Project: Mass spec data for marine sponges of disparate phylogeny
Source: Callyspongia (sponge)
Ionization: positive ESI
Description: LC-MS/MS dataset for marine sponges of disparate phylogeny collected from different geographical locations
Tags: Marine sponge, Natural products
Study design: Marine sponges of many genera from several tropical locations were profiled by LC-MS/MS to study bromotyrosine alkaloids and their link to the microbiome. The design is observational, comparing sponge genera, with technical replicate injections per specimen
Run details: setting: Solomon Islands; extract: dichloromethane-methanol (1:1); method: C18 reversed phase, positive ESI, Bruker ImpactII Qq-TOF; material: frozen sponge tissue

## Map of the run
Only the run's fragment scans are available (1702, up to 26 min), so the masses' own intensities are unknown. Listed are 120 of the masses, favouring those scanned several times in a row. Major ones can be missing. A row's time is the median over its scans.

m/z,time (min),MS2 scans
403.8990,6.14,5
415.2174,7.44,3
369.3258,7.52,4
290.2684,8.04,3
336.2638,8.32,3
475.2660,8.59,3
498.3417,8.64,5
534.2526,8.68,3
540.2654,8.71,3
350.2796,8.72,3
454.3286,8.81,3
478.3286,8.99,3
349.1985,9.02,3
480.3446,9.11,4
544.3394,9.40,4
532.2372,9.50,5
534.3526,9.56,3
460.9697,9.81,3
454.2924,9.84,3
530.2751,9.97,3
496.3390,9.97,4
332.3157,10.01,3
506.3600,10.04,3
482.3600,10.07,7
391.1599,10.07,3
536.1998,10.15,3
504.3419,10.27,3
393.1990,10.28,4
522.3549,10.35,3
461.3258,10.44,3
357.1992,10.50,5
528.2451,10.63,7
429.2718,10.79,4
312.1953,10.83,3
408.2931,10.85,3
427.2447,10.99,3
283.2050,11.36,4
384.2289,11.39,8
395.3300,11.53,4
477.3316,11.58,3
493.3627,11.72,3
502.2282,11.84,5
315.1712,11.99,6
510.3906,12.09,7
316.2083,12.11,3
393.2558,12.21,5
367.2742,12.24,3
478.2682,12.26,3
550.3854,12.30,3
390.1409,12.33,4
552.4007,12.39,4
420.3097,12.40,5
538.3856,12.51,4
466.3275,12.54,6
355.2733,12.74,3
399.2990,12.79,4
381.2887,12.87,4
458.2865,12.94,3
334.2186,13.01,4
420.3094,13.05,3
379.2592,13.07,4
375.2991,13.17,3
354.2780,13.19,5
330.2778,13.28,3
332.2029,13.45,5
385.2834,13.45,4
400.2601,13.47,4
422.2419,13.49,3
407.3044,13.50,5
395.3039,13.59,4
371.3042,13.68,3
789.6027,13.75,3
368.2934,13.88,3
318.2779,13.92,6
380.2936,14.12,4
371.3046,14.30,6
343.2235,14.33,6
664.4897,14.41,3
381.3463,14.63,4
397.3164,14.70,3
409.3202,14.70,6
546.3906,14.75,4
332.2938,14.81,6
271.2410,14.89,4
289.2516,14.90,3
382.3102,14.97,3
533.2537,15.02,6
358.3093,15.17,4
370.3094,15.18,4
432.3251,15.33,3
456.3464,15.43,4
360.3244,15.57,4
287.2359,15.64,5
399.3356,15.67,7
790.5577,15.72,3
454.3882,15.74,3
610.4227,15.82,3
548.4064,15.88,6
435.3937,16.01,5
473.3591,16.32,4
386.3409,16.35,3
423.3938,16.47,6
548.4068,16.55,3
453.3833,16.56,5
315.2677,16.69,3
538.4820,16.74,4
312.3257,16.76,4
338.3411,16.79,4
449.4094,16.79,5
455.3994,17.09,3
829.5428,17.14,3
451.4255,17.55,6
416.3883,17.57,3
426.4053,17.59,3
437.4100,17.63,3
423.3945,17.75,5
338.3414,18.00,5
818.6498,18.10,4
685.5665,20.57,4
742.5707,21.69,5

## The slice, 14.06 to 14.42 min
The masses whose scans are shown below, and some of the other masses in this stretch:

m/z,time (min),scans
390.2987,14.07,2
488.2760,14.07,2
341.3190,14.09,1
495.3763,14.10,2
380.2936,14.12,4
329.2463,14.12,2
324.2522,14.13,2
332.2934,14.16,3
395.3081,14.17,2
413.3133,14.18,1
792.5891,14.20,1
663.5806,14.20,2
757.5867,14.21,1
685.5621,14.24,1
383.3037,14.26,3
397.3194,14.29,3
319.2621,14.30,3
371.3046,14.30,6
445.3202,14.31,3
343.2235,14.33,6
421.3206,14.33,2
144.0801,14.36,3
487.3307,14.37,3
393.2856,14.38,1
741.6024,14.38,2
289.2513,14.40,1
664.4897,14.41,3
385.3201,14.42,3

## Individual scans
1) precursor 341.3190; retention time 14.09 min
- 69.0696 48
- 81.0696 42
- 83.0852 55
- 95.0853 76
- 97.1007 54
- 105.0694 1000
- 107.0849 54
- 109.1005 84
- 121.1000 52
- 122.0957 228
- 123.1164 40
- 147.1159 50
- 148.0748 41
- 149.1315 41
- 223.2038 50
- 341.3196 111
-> Formula candidates: C25H41+ 0.70. Assuming C25H41+: fragments: 149.1315 C11H17+, 147.1159 C11H15+, 123.1164 C9H15+, 121.1000 C9H13+, 109.1005 C8H13+, 107.0849 C8H11+, 105.0694 C8H9+, 97.1007 C7H13+, 95.0853 C7H11+, 83.0852 C6H11+, 81.0696 C6H9+, 69.0696 C5H9+.

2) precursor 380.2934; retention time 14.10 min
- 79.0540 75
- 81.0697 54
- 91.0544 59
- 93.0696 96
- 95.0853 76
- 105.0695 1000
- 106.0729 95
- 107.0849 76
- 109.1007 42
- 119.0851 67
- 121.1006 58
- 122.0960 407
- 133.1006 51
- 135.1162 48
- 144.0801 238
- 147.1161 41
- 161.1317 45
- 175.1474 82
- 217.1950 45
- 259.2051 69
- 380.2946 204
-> Tentative: FA 18:4 amide of phenethylamine (C26H37NO, [M+H]+). The chain is known only by its carbons and double bonds.
Assigned peaks:
  79.0540 = C6H7+
  81.0697 = C6H9+
  91.0544 = C7H7+
  93.0696 = C7H9+
  95.0853 = C7H11+
  105.0695 = C8H9+
  107.0849 = C8H11+
  109.1007 = C8H13+
  119.0851 = C9H11+
  121.1006 = C9H13+
  122.0960 = C8H12N+
  133.1006 = C10H13+
  135.1162 = C10H15+
  147.1161 = C11H15+
  161.1317 = C12H17+
  175.1474 = C13H19+
  259.2051 = C18H27O+
  380.2946 = precursor

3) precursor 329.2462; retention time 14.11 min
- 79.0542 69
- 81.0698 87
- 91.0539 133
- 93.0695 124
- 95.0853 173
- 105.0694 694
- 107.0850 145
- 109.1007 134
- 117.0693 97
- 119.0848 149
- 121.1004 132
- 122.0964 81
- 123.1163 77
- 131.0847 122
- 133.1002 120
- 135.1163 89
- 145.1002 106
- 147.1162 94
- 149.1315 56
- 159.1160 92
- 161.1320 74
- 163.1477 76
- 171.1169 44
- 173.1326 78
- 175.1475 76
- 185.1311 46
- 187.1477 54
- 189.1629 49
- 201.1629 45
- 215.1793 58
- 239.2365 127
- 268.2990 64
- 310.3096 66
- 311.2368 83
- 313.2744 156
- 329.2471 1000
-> Ion formula C22H33O2+; adduct and structure open. Class: Fatty Acyls.
Assigned peaks:
  79.0542 = C6H7+
  81.0698 = C6H9+
  91.0539 = C7H7+
  93.0695 = C7H9+
  95.0853 = C7H11+
  105.0694 = C8H9+
  107.0850 = C8H11+
  109.1007 = C8H13+
  117.0693 = C9H9+
  119.0848 = C9H11+
  121.1004 = C9H13+
  123.1163 = C9H15+
  131.0847 = C10H11+
  133.1002 = C10H13+
  135.1163 = C10H15+
  145.1002 = C11H13+
  147.1162 = C11H15+
  149.1315 = C11H17+
  159.1160 = C12H15+
  161.1320 = C12H17+
  163.1477 = C12H19+
  171.1169 = C13H15+
  173.1326 = C13H17+
  175.1475 = C13H19+
  185.1311 = C14H17+
  187.1477 = C14H19+
  189.1629 = C14H21+
  201.1629 = C15H21+
  215.1793 = C16H23+
  311.2368 = C22H31O+ (H2O lost)
  329.2471 = precursor

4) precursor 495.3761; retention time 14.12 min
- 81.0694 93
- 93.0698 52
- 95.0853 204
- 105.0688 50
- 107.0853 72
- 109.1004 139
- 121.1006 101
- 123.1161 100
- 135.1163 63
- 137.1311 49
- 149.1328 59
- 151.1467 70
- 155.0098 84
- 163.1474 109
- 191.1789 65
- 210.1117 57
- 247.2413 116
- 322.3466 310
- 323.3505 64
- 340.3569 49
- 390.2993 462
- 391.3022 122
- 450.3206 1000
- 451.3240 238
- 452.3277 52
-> Ion formula probably C28H51N2O5+.
Assigned peaks:
  81.0694 = C6H9+
  93.0698 = C7H9+
  95.0853 = C7H11+
  105.0688 = C8H9+
  107.0853 = C8H11+
  109.1004 = C8H13+
  121.1006 = C9H13+
  123.1161 = C9H15+
  135.1163 = C10H15+
  149.1328 = C11H17+
  163.1474 = C12H19+
  191.1789 = C14H23+
  210.1117 = C11H16NO3+
  247.2413 = C18H31+
  322.3466 = C22H44N+
  340.3569 = C22H46NO+
  390.2993 = C24H40NO3+
  450.3206 = C26H44NO5+ (C2H7N lost)

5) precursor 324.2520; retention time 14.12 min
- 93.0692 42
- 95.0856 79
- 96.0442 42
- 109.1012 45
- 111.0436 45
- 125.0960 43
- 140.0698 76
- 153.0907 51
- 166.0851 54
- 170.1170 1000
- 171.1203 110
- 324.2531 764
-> Ion formula C19H34NO3+; adduct and structure open.
Assigned peaks:
  93.0692 = C7H9+
  95.0856 = C7H11+
  96.0442 = C5H6NO+
  109.1012 = C8H13+
  111.0436 = C6H7O2+
  125.0960 = C8H13O+
  140.0698 = C7H10NO2+
  153.0907 = C9H13O2+
  166.0851 = C9H12NO2+
  170.1170 = C9H16NO2+
  324.2531 = precursor

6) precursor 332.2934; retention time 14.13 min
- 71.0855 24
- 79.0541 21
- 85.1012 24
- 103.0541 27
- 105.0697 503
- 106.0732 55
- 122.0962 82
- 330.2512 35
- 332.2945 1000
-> Ion formula C22H38NO+; adduct and structure open.
Assigned peaks:
  71.0855 = C5H11+
  79.0541 = C6H7+
  85.1012 = C6H13+
  103.0541 = C8H7+
  105.0697 = C8H9+
  122.0962 = C8H12N+
  332.2945 = precursor

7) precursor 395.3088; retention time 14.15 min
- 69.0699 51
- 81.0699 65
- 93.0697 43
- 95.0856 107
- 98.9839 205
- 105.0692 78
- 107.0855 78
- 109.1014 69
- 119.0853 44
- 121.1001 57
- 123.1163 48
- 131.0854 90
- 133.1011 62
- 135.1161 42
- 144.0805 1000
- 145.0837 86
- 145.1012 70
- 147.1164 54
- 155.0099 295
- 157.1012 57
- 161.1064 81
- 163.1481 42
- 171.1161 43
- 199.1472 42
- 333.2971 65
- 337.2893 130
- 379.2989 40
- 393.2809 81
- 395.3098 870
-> By mass alone: 161.1064 C10H13N2+, 157.1012 C12H13+, 147.1164 C11H15+, 145.1012 C11H13+, 144.0805 C10H10N+, 133.1011 C10H13+, 131.0854 C10H11+, 121.1001 C9H13+, 109.1014 C8H13+, 107.0855 C8H11+, 105.0692 C8H9+, 95.0856 C7H11+, 81.0699 C6H9+, 69.0699 C5H9+.

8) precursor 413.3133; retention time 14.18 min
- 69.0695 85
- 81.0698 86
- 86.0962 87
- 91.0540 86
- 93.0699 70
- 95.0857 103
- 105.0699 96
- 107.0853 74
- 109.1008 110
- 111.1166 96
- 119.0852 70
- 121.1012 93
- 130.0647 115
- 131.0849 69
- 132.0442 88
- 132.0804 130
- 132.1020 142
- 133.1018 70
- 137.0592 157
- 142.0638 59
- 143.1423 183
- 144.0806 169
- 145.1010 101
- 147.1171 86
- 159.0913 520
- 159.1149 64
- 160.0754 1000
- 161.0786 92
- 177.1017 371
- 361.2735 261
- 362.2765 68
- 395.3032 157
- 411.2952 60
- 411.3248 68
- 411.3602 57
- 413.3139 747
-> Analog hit: FA 18:1 amide of serotonin | [M+H]+ | delta -28.0313 | -C2H4. That gives C26H40N2O2 ([M+H]+). The link is tentative.
Assigned peaks:
  69.0695 = C5H9+
  81.0698 = C6H9+
  91.0540 = C7H7+
  93.0699 = C7H9+
  95.0857 = C7H11+
  105.0699 = C8H9+
  107.0853 = C8H11+
  109.1008 = C8H13+
  111.1166 = C8H15+
  119.0852 = C9H11+
  121.1012 = C9H13+
  130.0647 = C9H8N+
  131.0849 = C10H11+
  132.0442 = C8H6NO+
  132.0804 = C9H10N+
  133.1018 = C10H13+
  137.0592 = C8H9O2+
  145.1010 = C11H13+
  147.1171 = C11H15+
  159.0913 = C10H11N2+
  160.0754 = C10H10NO+
  177.1017 = C10H13N2O+
  395.3032 = C26H39N2O+ (H2O lost)
  413.3139 = precursor

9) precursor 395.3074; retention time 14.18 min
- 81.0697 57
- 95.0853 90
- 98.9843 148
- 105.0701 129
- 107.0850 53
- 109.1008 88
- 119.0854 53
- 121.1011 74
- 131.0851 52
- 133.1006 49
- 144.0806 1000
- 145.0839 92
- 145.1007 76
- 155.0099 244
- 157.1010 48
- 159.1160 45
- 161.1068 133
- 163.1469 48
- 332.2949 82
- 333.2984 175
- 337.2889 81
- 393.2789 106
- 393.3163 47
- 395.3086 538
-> By mass alone: 161.1068 C10H13N2+, 145.1007 C11H13+, 144.0806 C10H10N+, 131.0851 C10H11+, 121.1011 C9H13+, 119.0854 C9H11+, 109.1008 C8H13+, 107.0850 C8H11+, 105.0701 C8H9+, 95.0853 C7H11+, 81.0697 C6H9+.

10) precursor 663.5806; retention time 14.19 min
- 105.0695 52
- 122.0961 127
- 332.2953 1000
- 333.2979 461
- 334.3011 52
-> Likely formula C22H37NO ([2M+H]+, ion C44H75N2O2+). This ion alone may not settle the call.
Assigned peaks:
  105.0695 = C8H9+
  122.0961 = C8H12N+
  332.2953 = C22H38NO+

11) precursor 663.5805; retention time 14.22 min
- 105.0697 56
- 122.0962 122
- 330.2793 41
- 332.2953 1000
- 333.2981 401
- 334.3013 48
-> Likely formula C22H37NO ([2M+H]+, ion C44H75N2O2+). This ion alone may not settle the call.
Assigned peaks:
  105.0697 = C8H9+
  122.0962 = C8H12N+
  330.2793 = C22H36NO+
  332.2953 = C22H38NO+

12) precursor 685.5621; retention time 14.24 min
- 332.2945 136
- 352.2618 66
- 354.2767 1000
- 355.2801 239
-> Comes out with scan 10, and together they fit one molecule, C22H37NO, as [2M+H]+ there and [2M+Na]+ here. So this ion is probably C44H74N2NaO2+.
Assigned peaks:
  332.2945 = C22H38NO+

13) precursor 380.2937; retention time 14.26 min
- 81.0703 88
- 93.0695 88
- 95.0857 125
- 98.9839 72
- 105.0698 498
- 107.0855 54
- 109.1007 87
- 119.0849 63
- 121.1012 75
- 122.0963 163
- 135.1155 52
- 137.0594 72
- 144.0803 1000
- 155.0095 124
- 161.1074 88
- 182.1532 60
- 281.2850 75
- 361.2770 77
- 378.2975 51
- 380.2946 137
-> Tentatively the lipid FA 18:4 amide of phenethylamine (C26H37NO, [M+H]+).
Assigned peaks:
  81.0703 = C6H9+
  93.0695 = C7H9+
  95.0857 = C7H11+
  105.0698 = C8H9+
  107.0855 = C8H11+
  109.1007 = C8H13+
  119.0849 = C9H11+
  121.1012 = C9H13+
  122.0963 = C8H12N+
  144.0803 = C10H10N+
  182.1532 = C11H20NO+
  380.2946 = precursor

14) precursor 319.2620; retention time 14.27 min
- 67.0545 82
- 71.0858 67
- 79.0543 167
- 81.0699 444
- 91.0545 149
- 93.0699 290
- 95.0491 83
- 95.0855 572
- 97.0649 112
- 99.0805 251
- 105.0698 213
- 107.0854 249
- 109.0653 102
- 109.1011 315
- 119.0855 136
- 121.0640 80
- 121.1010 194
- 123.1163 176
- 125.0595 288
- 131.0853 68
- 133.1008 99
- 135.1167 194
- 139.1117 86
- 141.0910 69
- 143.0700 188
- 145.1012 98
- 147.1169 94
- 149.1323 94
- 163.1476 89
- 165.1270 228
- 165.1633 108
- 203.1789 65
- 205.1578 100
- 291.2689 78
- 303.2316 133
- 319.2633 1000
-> Ion formula C21H35O2+; adduct and structure open.
Assigned peaks:
  67.0545 = C5H7+
  71.0858 = C5H11+
  79.0543 = C6H7+
  81.0699 = C6H9+
  91.0545 = C7H7+
  93.0699 = C7H9+
  95.0491 = C6H7O+
  95.0855 = C7H11+
  97.0649 = C6H9O+
  99.0805 = C6H11O+
  105.0698 = C8H9+
  107.0854 = C8H11+
  109.0653 = C7H9O+
  109.1011 = C8H13+
  119.0855 = C9H11+
  121.0640 = C8H9O+
  121.1010 = C9H13+
  123.1163 = C9H15+
  125.0595 = C7H9O2+
  131.0853 = C10H11+
  133.1008 = C10H13+
  135.1167 = C10H15+
  139.1117 = C9H15O+
  141.0910 = C8H13O2+
  145.1012 = C11H13+
  147.1169 = C11H15+
  149.1323 = C11H17+
  163.1476 = C12H19+
  165.1270 = C11H17O+
  165.1633 = C12H21+
  203.1789 = C15H23+
  205.1578 = C14H21O+
  291.2689 = C20H35O+ (CO lost)
  303.2316 = C20H31O2+ (CH4 lost)
  319.2633 = precursor

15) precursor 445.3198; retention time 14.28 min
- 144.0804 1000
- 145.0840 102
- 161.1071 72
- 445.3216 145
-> Likely formula C30H40N2O ([M+H]+, ion C30H41N2O+). Class: Indoles and derivatives.
Assigned peaks:
  144.0804 = C10H10N+
  161.1071 = C10H13N2+
  445.3216 = precursor

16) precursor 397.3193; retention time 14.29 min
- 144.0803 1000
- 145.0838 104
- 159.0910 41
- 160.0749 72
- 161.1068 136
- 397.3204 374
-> Likely formula C26H40N2O ([M+H]+, ion C26H41N2O+).
Assigned peaks:
  144.0803 = C10H10N+
  159.0910 = C10H11N2+
  160.0749 = C10H10NO+
  161.1068 = C10H13N2+
  397.3204 = precursor

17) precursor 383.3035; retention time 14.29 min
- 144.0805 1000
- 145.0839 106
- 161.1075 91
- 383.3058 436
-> Likely formula C25H38N2O ([M+H]+, ion C25H39N2O+).
Assigned peaks:
  144.0805 = C10H10N+
  161.1075 = C10H13N2+
  383.3058 = precursor

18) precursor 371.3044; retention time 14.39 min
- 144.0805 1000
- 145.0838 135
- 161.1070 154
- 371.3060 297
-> Neutral formula C24H38N2O ([M+H]+); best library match tryptamine-C14:0, SMILES CCCCCCCCCCCCCC(=O)NCCc1c[nH]c2ccccc12. Branching and double-bond position are not determined by this spectrum.
Assigned peaks:
  144.0805 = C10H10N+
  161.1070 = C10H13N2+
  371.3060 = precursor

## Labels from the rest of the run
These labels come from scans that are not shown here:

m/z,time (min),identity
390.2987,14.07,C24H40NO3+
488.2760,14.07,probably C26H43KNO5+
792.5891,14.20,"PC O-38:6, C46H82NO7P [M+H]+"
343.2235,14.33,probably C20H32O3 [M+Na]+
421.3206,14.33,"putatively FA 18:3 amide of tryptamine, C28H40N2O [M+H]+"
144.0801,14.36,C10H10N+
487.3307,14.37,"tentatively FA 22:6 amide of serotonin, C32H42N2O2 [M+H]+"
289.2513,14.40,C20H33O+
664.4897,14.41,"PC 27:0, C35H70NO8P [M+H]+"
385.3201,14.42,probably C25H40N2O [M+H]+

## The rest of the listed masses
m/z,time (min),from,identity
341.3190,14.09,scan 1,unknown
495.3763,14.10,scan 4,tentatively C28H51N2O5+
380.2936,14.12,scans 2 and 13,"tentatively FA 18:4 amide of phenethylamine or an isomer, C26H37NO [M+H]+"
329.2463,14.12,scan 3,C22H33O2+
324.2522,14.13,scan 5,C19H34NO3+
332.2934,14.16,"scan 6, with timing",probably [M+H]+ of the molecule that gives 663.5806 (C22H37NO)
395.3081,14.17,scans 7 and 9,unknown
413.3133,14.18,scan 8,probably C26H40N2O2 [M+H]+
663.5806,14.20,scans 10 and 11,probably C22H37NO [2M+H]+
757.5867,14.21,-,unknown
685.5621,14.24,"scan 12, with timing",probably [2M+Na]+ of the molecule that gives 663.5806 (C22H37NO)
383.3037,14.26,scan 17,probably C25H38N2O [M+H]+
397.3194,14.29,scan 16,probably C26H40N2O [M+H]+
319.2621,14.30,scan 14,C21H35O2+
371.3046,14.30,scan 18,"putatively tryptamine-C14:0 or an isomer, C24H38N2O [M+H]+"
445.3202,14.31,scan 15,probably C30H40N2O [M+H]+
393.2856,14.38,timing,probably [M+Na]+ of the molecule that gives 371.3046 (putatively tryptamine-C14:0 or an isomer)
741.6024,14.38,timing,probably [2M+H]+ of the molecule that gives 371.3046 (putatively tryptamine-C14:0 or an isomer)

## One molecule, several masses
- At 14.20 min, 3 masses probably come from one molecule, C22H37NO: 663.5806 [2M+H]+, 332.2934 [M+H]+ and 685.5621 [2M+Na]+.
- At 14.30 min, 3 masses probably come from one molecule, putatively tryptamine-C14:0 or an isomer (C24H38N2O): 371.3046 [M+H]+, 393.2856 [M+Na]+ and 741.6024 [2M+H]+.